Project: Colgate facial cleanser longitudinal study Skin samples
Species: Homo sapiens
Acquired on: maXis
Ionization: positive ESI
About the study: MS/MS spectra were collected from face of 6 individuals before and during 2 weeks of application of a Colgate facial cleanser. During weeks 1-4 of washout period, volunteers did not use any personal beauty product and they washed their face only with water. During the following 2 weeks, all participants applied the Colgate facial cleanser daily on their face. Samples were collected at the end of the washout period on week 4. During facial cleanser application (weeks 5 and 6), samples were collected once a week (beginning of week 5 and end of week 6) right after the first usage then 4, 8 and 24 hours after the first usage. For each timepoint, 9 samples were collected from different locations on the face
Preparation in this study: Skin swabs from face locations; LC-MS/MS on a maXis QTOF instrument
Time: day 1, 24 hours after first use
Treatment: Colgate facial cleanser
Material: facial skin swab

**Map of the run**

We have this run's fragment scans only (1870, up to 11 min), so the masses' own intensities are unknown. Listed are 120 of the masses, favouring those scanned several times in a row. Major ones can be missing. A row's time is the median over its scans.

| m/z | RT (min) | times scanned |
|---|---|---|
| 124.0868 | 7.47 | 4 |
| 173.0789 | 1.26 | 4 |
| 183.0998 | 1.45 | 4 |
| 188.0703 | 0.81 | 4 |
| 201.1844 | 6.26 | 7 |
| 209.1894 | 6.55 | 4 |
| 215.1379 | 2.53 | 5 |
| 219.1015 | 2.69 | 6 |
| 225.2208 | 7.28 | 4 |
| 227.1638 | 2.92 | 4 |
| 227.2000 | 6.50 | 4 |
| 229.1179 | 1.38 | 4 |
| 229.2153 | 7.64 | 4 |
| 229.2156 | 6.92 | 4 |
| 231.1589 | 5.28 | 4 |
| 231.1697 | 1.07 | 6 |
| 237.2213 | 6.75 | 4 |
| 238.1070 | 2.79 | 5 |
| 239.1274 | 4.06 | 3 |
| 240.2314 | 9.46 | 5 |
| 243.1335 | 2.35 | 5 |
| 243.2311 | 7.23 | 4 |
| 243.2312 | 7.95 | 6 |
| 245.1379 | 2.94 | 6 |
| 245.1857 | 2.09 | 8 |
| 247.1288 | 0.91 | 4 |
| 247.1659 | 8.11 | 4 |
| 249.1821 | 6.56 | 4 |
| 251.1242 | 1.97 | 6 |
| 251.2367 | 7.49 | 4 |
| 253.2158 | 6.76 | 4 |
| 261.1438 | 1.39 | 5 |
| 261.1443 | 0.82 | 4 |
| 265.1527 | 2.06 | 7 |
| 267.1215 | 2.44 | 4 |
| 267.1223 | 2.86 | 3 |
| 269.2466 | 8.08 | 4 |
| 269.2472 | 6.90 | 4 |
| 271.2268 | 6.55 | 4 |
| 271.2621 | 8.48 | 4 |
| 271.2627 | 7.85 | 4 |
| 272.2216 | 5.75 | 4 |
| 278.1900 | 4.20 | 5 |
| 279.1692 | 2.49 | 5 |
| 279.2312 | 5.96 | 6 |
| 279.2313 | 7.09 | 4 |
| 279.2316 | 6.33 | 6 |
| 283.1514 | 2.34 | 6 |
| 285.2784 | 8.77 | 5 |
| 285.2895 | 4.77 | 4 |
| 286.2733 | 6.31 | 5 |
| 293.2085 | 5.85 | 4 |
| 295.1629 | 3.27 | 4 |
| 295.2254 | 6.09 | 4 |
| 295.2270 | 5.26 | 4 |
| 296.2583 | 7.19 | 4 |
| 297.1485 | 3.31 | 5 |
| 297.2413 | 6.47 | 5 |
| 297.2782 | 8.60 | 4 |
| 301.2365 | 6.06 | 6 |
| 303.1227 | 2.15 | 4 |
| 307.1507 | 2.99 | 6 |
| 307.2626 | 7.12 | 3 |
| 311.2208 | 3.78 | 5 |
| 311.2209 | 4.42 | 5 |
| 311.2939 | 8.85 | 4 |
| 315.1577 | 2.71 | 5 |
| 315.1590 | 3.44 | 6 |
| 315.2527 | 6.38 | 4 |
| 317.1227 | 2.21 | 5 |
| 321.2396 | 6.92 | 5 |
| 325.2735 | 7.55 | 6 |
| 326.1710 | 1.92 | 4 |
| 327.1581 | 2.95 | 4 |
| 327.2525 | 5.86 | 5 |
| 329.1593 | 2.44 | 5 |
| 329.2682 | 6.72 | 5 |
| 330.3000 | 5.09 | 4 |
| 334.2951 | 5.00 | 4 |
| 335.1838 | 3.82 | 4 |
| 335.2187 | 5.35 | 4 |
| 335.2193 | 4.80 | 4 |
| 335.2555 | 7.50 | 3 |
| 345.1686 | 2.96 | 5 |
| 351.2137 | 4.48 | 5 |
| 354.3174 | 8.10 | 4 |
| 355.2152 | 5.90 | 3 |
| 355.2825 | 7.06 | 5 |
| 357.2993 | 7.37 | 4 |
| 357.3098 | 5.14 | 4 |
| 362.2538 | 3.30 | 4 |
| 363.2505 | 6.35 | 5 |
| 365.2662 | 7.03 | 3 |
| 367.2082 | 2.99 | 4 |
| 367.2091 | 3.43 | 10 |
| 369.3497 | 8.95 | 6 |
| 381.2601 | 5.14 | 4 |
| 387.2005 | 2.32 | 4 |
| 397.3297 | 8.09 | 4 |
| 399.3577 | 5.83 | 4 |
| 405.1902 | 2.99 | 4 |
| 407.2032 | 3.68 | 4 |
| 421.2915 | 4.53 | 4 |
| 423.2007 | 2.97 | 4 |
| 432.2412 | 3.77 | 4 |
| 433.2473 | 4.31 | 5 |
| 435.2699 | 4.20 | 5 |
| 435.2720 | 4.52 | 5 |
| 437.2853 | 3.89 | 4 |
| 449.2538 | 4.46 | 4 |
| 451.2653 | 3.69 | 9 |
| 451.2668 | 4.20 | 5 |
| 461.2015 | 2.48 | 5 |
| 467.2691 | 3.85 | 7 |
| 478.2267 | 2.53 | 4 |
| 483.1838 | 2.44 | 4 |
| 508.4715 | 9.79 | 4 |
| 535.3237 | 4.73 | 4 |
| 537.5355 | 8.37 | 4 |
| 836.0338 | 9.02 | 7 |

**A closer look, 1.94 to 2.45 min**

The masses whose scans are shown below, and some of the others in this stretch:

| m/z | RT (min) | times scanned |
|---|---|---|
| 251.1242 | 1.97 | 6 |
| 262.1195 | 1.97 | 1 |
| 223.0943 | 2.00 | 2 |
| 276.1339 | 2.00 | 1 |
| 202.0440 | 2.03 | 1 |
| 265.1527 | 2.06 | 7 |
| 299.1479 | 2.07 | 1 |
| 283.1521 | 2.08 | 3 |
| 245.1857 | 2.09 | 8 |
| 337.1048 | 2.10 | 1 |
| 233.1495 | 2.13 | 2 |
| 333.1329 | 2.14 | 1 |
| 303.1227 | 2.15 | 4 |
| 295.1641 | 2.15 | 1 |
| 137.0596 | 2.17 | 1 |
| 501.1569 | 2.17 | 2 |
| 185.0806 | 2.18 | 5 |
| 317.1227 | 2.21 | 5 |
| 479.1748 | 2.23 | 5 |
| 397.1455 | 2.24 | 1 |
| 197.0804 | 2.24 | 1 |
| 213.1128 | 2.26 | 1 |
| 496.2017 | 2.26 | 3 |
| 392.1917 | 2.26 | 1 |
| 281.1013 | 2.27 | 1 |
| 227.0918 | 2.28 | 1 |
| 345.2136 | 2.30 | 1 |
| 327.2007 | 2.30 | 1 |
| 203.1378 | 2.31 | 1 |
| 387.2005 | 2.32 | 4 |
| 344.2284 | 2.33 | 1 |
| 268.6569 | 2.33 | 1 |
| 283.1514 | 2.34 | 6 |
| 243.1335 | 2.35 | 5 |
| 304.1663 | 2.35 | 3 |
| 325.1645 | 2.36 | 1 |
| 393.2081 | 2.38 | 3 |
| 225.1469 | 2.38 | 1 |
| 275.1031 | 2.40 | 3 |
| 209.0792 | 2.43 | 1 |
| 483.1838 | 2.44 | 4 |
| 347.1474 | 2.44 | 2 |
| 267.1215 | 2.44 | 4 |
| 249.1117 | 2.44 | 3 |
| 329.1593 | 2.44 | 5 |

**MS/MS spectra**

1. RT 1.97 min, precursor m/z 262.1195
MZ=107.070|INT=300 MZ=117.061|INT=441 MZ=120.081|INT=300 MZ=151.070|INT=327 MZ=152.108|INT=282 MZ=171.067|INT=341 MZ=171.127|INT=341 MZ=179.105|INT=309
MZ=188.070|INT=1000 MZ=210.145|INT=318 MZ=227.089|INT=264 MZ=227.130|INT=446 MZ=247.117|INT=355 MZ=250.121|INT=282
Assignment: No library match. No formula scored well. Small ions: 120.081 C8H10N+, 107.070 C4H11O3+. Possible markers: 120.081 (phenylalanine immonium).

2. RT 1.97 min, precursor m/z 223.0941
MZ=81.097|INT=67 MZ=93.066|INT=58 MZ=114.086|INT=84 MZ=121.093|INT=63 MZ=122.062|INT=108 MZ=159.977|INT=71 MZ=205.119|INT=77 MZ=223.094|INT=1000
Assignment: Best ion formula, uncertain: C10H16NaO4+. This scan alone may not settle the call.

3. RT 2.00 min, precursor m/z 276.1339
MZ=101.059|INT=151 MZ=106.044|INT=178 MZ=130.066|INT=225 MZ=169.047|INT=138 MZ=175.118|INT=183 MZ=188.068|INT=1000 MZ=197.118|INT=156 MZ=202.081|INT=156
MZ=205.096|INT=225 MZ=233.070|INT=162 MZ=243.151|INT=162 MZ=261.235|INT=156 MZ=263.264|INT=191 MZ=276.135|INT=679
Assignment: Best ion formula, uncertain: C14H18N3O3+. Much of the strong signal is not assigned to this ion.

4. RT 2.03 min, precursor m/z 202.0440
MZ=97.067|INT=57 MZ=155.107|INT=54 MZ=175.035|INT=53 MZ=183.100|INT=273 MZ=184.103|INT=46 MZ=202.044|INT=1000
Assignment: Best ion formula, uncertain: C10H8N3S+. This scan alone may not settle the call.

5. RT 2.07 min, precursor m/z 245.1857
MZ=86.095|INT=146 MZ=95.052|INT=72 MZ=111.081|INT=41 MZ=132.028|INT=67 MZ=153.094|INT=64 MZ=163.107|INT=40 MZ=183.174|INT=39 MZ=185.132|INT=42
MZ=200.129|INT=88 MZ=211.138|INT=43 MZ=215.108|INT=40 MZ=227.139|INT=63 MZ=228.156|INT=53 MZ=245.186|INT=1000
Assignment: Likely formula C12H24N2O3 ([M+H]+, ion C12H25N2O3+).

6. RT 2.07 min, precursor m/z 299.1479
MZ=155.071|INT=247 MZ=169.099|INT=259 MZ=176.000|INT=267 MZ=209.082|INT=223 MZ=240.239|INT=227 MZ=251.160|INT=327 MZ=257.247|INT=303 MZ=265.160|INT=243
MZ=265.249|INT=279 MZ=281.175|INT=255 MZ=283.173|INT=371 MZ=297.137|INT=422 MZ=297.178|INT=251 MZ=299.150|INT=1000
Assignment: Best ion formula, uncertain: C15H23O6+. This spectrum alone may not be enough to confirm it. Much of the strong signal is not assigned to this ion.

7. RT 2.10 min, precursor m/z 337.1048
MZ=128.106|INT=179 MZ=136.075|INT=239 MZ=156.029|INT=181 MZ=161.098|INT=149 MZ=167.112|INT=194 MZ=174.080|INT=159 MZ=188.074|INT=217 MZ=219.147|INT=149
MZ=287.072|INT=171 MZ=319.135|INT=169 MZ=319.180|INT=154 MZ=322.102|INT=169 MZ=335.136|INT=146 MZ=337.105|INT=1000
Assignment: Best ion formula, uncertain: C18H18NaO5+. Another ion of the same compound would help confirm this. Much of the strong signal is not assigned to this ion.

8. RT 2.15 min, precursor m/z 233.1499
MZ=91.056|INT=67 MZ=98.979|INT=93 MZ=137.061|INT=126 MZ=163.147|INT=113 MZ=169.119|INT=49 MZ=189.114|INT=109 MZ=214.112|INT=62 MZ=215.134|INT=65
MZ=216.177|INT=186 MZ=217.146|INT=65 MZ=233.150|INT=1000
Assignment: Best ion formula, uncertain: C10H21N2O4+. This scan alone may not settle the call.

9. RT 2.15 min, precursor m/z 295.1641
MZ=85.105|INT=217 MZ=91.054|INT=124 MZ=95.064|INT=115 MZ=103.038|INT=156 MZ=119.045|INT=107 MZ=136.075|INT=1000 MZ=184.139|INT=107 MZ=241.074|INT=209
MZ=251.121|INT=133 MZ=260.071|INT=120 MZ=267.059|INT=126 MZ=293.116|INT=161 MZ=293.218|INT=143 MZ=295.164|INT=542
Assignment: Tentatively H-Tyr-Leu-OH, CC(C)CC(NC(=O)C(N)Cc1ccc(O)cc1)C(=O)O or a related isomer (C15H22N2O4, [M+H]+). Likely class: Carboxylic acids and derivatives.

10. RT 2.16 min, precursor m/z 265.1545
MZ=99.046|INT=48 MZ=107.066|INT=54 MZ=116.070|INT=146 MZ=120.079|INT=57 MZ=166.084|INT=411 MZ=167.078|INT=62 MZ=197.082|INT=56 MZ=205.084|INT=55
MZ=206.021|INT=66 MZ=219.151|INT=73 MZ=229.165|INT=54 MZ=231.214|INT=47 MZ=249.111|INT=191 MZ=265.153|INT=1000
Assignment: Best ion formula, uncertain: C14H21N2O3+.

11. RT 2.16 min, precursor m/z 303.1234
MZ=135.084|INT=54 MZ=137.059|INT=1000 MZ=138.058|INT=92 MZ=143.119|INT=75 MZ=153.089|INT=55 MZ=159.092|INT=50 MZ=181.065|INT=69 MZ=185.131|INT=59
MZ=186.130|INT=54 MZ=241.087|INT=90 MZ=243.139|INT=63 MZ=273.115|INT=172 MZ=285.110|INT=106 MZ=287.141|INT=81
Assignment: Best ion formula, uncertain: C17H19O5+.

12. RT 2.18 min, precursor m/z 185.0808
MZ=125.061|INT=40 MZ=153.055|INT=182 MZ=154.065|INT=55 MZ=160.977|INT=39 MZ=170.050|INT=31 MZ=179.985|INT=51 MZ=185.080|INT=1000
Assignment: Tentatively 3,4,5-Trimethoxyphenol, COc1cc(O)cc(OC)c1OC or a related isomer (C9H12O4, [M+H]+).

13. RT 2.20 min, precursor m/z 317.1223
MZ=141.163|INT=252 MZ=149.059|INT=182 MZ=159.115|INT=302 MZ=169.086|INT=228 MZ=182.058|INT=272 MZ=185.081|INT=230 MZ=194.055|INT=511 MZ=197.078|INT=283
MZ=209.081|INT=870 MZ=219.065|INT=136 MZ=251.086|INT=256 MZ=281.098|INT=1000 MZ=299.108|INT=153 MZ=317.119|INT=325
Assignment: Best ion formula, uncertain: C14H21O8+.

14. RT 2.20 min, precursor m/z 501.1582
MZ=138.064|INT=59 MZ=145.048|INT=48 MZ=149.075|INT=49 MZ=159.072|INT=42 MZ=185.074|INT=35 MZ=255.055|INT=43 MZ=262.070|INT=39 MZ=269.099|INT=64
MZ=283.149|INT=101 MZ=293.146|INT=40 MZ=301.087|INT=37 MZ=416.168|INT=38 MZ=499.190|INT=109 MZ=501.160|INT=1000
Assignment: Best ion formula, uncertain: C20H30NaO13+. This scan alone may not settle the call.

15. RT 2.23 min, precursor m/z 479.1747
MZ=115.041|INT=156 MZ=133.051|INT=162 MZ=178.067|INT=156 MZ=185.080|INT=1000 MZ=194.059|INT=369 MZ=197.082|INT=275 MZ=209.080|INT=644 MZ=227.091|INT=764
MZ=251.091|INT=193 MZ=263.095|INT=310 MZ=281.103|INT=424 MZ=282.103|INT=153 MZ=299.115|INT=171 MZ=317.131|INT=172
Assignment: Tentatively Kelampayoside A, COc1cc(OC2OC(COC3OCC(O)(CO)C3O)C(O)C(O)C2O)cc(OC)c1OC or a related isomer (C20H30O13, [M+H]+). This scan alone may not settle the call.
Possible structures for C20H30O13 [M+H]+ (probability):
Kelampayoside A, COc1cc(OC2OC(COC3OCC(O)(CO)C3O)C(O)C(O)C2O)cc(OC)c1OC 7%
COc1cc(OC2OC(COC3OCC(O)C(O)C3O)C(O)C(O)C2O)cc(OC)c1OC 5%
something else 88%

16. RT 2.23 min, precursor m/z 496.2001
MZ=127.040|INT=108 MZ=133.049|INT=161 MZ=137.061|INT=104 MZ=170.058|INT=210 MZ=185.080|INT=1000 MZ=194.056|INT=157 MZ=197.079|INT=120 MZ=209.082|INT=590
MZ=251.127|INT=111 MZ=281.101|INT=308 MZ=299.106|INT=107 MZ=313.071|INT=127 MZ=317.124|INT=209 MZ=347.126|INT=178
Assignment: Comes out with scan 15, and together they fit one molecule, C20H30O13, as [M+H]+ there and [M+NH4]+ here. The ion is then C20H34NO13+.
Possible structures for C20H30O13 [M+NH4]+ (probability):
COc1cc(OC2OC(COC3OCC(O)C(O)C3O)C(O)C(O)C2O)cc(OC)c1OC 14%
COc1cc(OC2OC(COC3OC(CO)C(O)C3O)C(O)C(O)C2O)cc(OC)c1OC 11%
Kelampayoside A, COc1cc(OC2OC(COC3OCC(O)(CO)C3O)C(O)C(O)C2O)cc(OC)c1OC 11%
something else 64%

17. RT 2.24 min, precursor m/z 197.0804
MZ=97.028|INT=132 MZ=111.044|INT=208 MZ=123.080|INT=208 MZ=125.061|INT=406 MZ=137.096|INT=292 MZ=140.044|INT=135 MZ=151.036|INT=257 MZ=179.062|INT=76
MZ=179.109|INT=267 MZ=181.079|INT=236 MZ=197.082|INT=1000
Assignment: Likely formula C10H12O4 ([M+H]+, ion C10H13O4+).
Possible structures for C10H12O4 [M+H]+ (probability):
Ethyl vanillate, CCOC(=O)c1ccc(O)c(OC)c1 37%
something else 63%

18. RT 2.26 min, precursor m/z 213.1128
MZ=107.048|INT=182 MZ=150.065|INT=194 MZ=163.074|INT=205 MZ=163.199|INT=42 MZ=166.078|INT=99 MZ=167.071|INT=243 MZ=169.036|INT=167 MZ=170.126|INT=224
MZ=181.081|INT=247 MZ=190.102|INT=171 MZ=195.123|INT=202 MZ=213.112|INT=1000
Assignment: Composition C11H17O4+; not identified further. This scan alone may not settle the call.

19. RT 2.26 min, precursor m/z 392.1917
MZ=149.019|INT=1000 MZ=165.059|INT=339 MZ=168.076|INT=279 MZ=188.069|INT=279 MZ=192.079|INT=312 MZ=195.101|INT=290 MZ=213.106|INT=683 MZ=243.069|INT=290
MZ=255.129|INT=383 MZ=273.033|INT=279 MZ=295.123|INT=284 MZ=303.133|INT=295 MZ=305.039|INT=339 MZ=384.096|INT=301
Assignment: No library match. No formula scored well.

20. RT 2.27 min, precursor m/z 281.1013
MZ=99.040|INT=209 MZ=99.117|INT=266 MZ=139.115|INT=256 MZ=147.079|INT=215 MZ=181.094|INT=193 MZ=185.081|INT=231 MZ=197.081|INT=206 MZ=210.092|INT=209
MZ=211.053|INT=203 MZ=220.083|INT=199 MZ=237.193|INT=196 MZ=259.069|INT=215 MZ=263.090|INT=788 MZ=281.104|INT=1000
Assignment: Best ion formula, uncertain: C14H17O6+. May be an in-source fragment.

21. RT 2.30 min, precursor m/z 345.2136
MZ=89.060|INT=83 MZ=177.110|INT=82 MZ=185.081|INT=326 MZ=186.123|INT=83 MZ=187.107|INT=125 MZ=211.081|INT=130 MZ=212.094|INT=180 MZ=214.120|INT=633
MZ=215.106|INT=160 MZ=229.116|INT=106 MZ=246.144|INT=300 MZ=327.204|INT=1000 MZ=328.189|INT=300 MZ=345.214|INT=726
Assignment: Likely formula C15H28N4O5 ([M+H]+, ion C15H29N4O5+). This scan alone may not settle the call.

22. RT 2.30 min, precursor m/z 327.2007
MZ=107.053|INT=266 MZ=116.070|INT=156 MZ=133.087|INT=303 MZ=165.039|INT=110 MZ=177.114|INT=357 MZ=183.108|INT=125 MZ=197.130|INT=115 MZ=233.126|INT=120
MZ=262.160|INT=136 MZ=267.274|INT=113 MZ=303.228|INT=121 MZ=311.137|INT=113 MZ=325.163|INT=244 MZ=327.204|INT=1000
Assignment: Best ion formula, uncertain: C14H31O8+.

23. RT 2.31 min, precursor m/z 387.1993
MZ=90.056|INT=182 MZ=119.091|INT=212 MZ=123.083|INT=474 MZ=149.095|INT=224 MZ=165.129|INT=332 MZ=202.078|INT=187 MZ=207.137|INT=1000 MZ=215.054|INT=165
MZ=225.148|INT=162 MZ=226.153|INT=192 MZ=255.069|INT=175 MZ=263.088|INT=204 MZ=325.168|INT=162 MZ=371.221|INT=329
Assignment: Composition C19H31O8+; not identified further. This scan alone may not settle the call. Much of the strong signal is not assigned to this ion.

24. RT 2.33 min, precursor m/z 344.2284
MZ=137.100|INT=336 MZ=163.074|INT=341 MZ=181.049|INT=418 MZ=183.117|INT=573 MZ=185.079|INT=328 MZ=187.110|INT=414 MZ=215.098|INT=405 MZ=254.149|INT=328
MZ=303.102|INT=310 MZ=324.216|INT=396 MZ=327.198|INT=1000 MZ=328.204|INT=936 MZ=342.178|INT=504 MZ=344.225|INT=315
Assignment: Best ion formula, uncertain: C14H34NO8+. This scan alone may not settle the call. Much of the strong signal is not assigned to this ion.

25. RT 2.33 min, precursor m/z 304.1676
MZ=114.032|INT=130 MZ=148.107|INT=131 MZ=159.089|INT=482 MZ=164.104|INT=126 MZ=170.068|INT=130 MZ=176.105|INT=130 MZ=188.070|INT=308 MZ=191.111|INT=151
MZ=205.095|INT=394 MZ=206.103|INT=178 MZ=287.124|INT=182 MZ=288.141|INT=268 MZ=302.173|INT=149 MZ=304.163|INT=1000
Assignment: Composition C16H22N3O3+; not identified further. This scan alone may not settle the call.

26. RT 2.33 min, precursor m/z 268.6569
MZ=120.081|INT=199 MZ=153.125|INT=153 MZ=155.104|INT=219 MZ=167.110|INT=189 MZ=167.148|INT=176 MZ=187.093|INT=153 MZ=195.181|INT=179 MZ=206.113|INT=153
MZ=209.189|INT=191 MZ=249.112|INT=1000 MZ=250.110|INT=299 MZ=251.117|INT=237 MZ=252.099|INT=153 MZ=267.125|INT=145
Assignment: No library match. No formula scored well.

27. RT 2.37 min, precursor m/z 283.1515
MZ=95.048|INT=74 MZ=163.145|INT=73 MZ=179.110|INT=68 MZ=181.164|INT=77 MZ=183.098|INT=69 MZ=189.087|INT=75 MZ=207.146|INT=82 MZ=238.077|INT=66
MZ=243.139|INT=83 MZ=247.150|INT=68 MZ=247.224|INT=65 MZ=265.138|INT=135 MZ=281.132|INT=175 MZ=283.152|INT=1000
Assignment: Best ion formula, uncertain: C15H23O5+. This scan alone may not settle the call.

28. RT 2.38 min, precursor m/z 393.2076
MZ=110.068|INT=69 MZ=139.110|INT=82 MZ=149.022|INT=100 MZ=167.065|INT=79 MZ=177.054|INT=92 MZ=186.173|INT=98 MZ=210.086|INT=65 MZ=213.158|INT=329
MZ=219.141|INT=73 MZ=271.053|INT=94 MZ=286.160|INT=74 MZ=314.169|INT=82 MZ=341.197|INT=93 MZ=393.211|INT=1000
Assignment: Best ion formula, uncertain: C16H34NaO9+. Another ion of the same compound would help confirm this.

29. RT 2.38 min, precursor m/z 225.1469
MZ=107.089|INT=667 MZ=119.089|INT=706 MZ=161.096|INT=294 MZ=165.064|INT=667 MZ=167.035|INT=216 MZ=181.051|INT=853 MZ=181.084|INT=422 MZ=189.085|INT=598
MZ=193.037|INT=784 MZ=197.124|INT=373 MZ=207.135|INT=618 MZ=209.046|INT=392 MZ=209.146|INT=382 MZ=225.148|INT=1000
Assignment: Composition C13H21O3+; not identified further. This scan alone may not settle the call.

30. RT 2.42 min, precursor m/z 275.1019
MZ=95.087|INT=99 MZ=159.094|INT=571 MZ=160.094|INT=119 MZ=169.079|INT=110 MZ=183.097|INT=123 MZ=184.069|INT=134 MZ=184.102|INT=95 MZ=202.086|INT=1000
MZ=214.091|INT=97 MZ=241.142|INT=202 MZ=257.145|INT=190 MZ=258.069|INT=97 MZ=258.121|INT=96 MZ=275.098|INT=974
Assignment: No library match. No formula scored well. Small ions: 95.087 C7H11+.

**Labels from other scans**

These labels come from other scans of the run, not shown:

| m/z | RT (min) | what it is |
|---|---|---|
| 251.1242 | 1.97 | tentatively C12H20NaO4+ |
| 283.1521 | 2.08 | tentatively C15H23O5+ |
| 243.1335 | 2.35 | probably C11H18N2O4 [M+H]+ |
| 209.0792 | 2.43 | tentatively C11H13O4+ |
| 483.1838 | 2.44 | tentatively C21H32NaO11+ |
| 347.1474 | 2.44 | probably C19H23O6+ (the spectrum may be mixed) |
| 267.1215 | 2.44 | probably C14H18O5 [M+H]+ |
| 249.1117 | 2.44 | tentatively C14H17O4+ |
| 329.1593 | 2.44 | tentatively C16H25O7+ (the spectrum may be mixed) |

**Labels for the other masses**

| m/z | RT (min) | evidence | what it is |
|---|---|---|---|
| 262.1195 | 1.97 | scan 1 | no label |
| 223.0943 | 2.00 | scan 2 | tentatively C10H16NaO4+ |
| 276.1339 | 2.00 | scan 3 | tentatively C14H18N3O3+ (the spectrum may be mixed) |
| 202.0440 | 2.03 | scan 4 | tentatively C10H8N3S+ |
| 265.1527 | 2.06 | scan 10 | tentatively C14H21N2O3+ |
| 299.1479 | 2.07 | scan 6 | tentatively C15H23O6+ (the spectrum may be mixed) |
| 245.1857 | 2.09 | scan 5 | probably C12H24N2O3 [M+H]+ |
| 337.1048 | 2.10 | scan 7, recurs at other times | tentatively C18H18NaO5+ (the spectrum may be mixed) (perhaps background, or a peak's tail) |
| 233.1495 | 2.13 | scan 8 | tentatively C10H21N2O4+ |
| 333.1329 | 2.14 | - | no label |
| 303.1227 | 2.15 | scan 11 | tentatively C17H19O5+ |
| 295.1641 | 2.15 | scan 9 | tentatively H-Tyr-Leu-OH or an isomer, C15H22N2O4 [M+H]+ |
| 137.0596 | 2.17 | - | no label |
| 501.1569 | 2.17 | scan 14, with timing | probably [M+Na]+ of the molecule that gives 479.1748 (tentatively Kelampayoside A or an isomer) |
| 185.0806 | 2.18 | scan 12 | tentatively 3,4,5-Trimethoxyphenol or an isomer, C9H12O4 [M+H]+ |
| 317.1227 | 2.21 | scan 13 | tentatively C14H21O8+ |
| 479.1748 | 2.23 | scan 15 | tentatively Kelampayoside A or an isomer, C20H30O13 [M+H]+ |
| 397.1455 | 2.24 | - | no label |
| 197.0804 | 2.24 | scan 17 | probably C10H12O4 [M+H]+ |
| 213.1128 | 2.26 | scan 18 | probably C11H17O4+ |
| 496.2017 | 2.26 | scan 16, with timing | probably [M+NH4]+ of the molecule that gives 479.1748 (tentatively Kelampayoside A or an isomer) |
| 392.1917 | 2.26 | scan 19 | no label |
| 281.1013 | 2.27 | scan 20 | tentatively C14H17O6+ |
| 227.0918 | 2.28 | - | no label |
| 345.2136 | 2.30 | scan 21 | probably C15H28N4O5 [M+H]+ |
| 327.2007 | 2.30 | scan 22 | tentatively C14H31O8+ |
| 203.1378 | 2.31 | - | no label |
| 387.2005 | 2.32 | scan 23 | probably C19H31O8+ (the spectrum may be mixed) |
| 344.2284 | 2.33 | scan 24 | tentatively C14H34NO8+ (the spectrum may be mixed) |
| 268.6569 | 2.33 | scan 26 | no label |
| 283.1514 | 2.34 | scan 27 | tentatively C15H23O5+ |
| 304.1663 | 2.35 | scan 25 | probably C16H22N3O3+ |
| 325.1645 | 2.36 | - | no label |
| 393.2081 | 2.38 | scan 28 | tentatively C16H34NaO9+ |
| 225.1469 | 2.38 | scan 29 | probably C13H21O3+ |
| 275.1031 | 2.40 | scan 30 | no label |

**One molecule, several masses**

- At 2.23 min, 3 masses probably come from one molecule, tentatively Kelampayoside A or an isomer (C20H30O13): 479.1748 [M+H]+, 501.1569 [M+Na]+ and 496.2017 [M+NH4]+.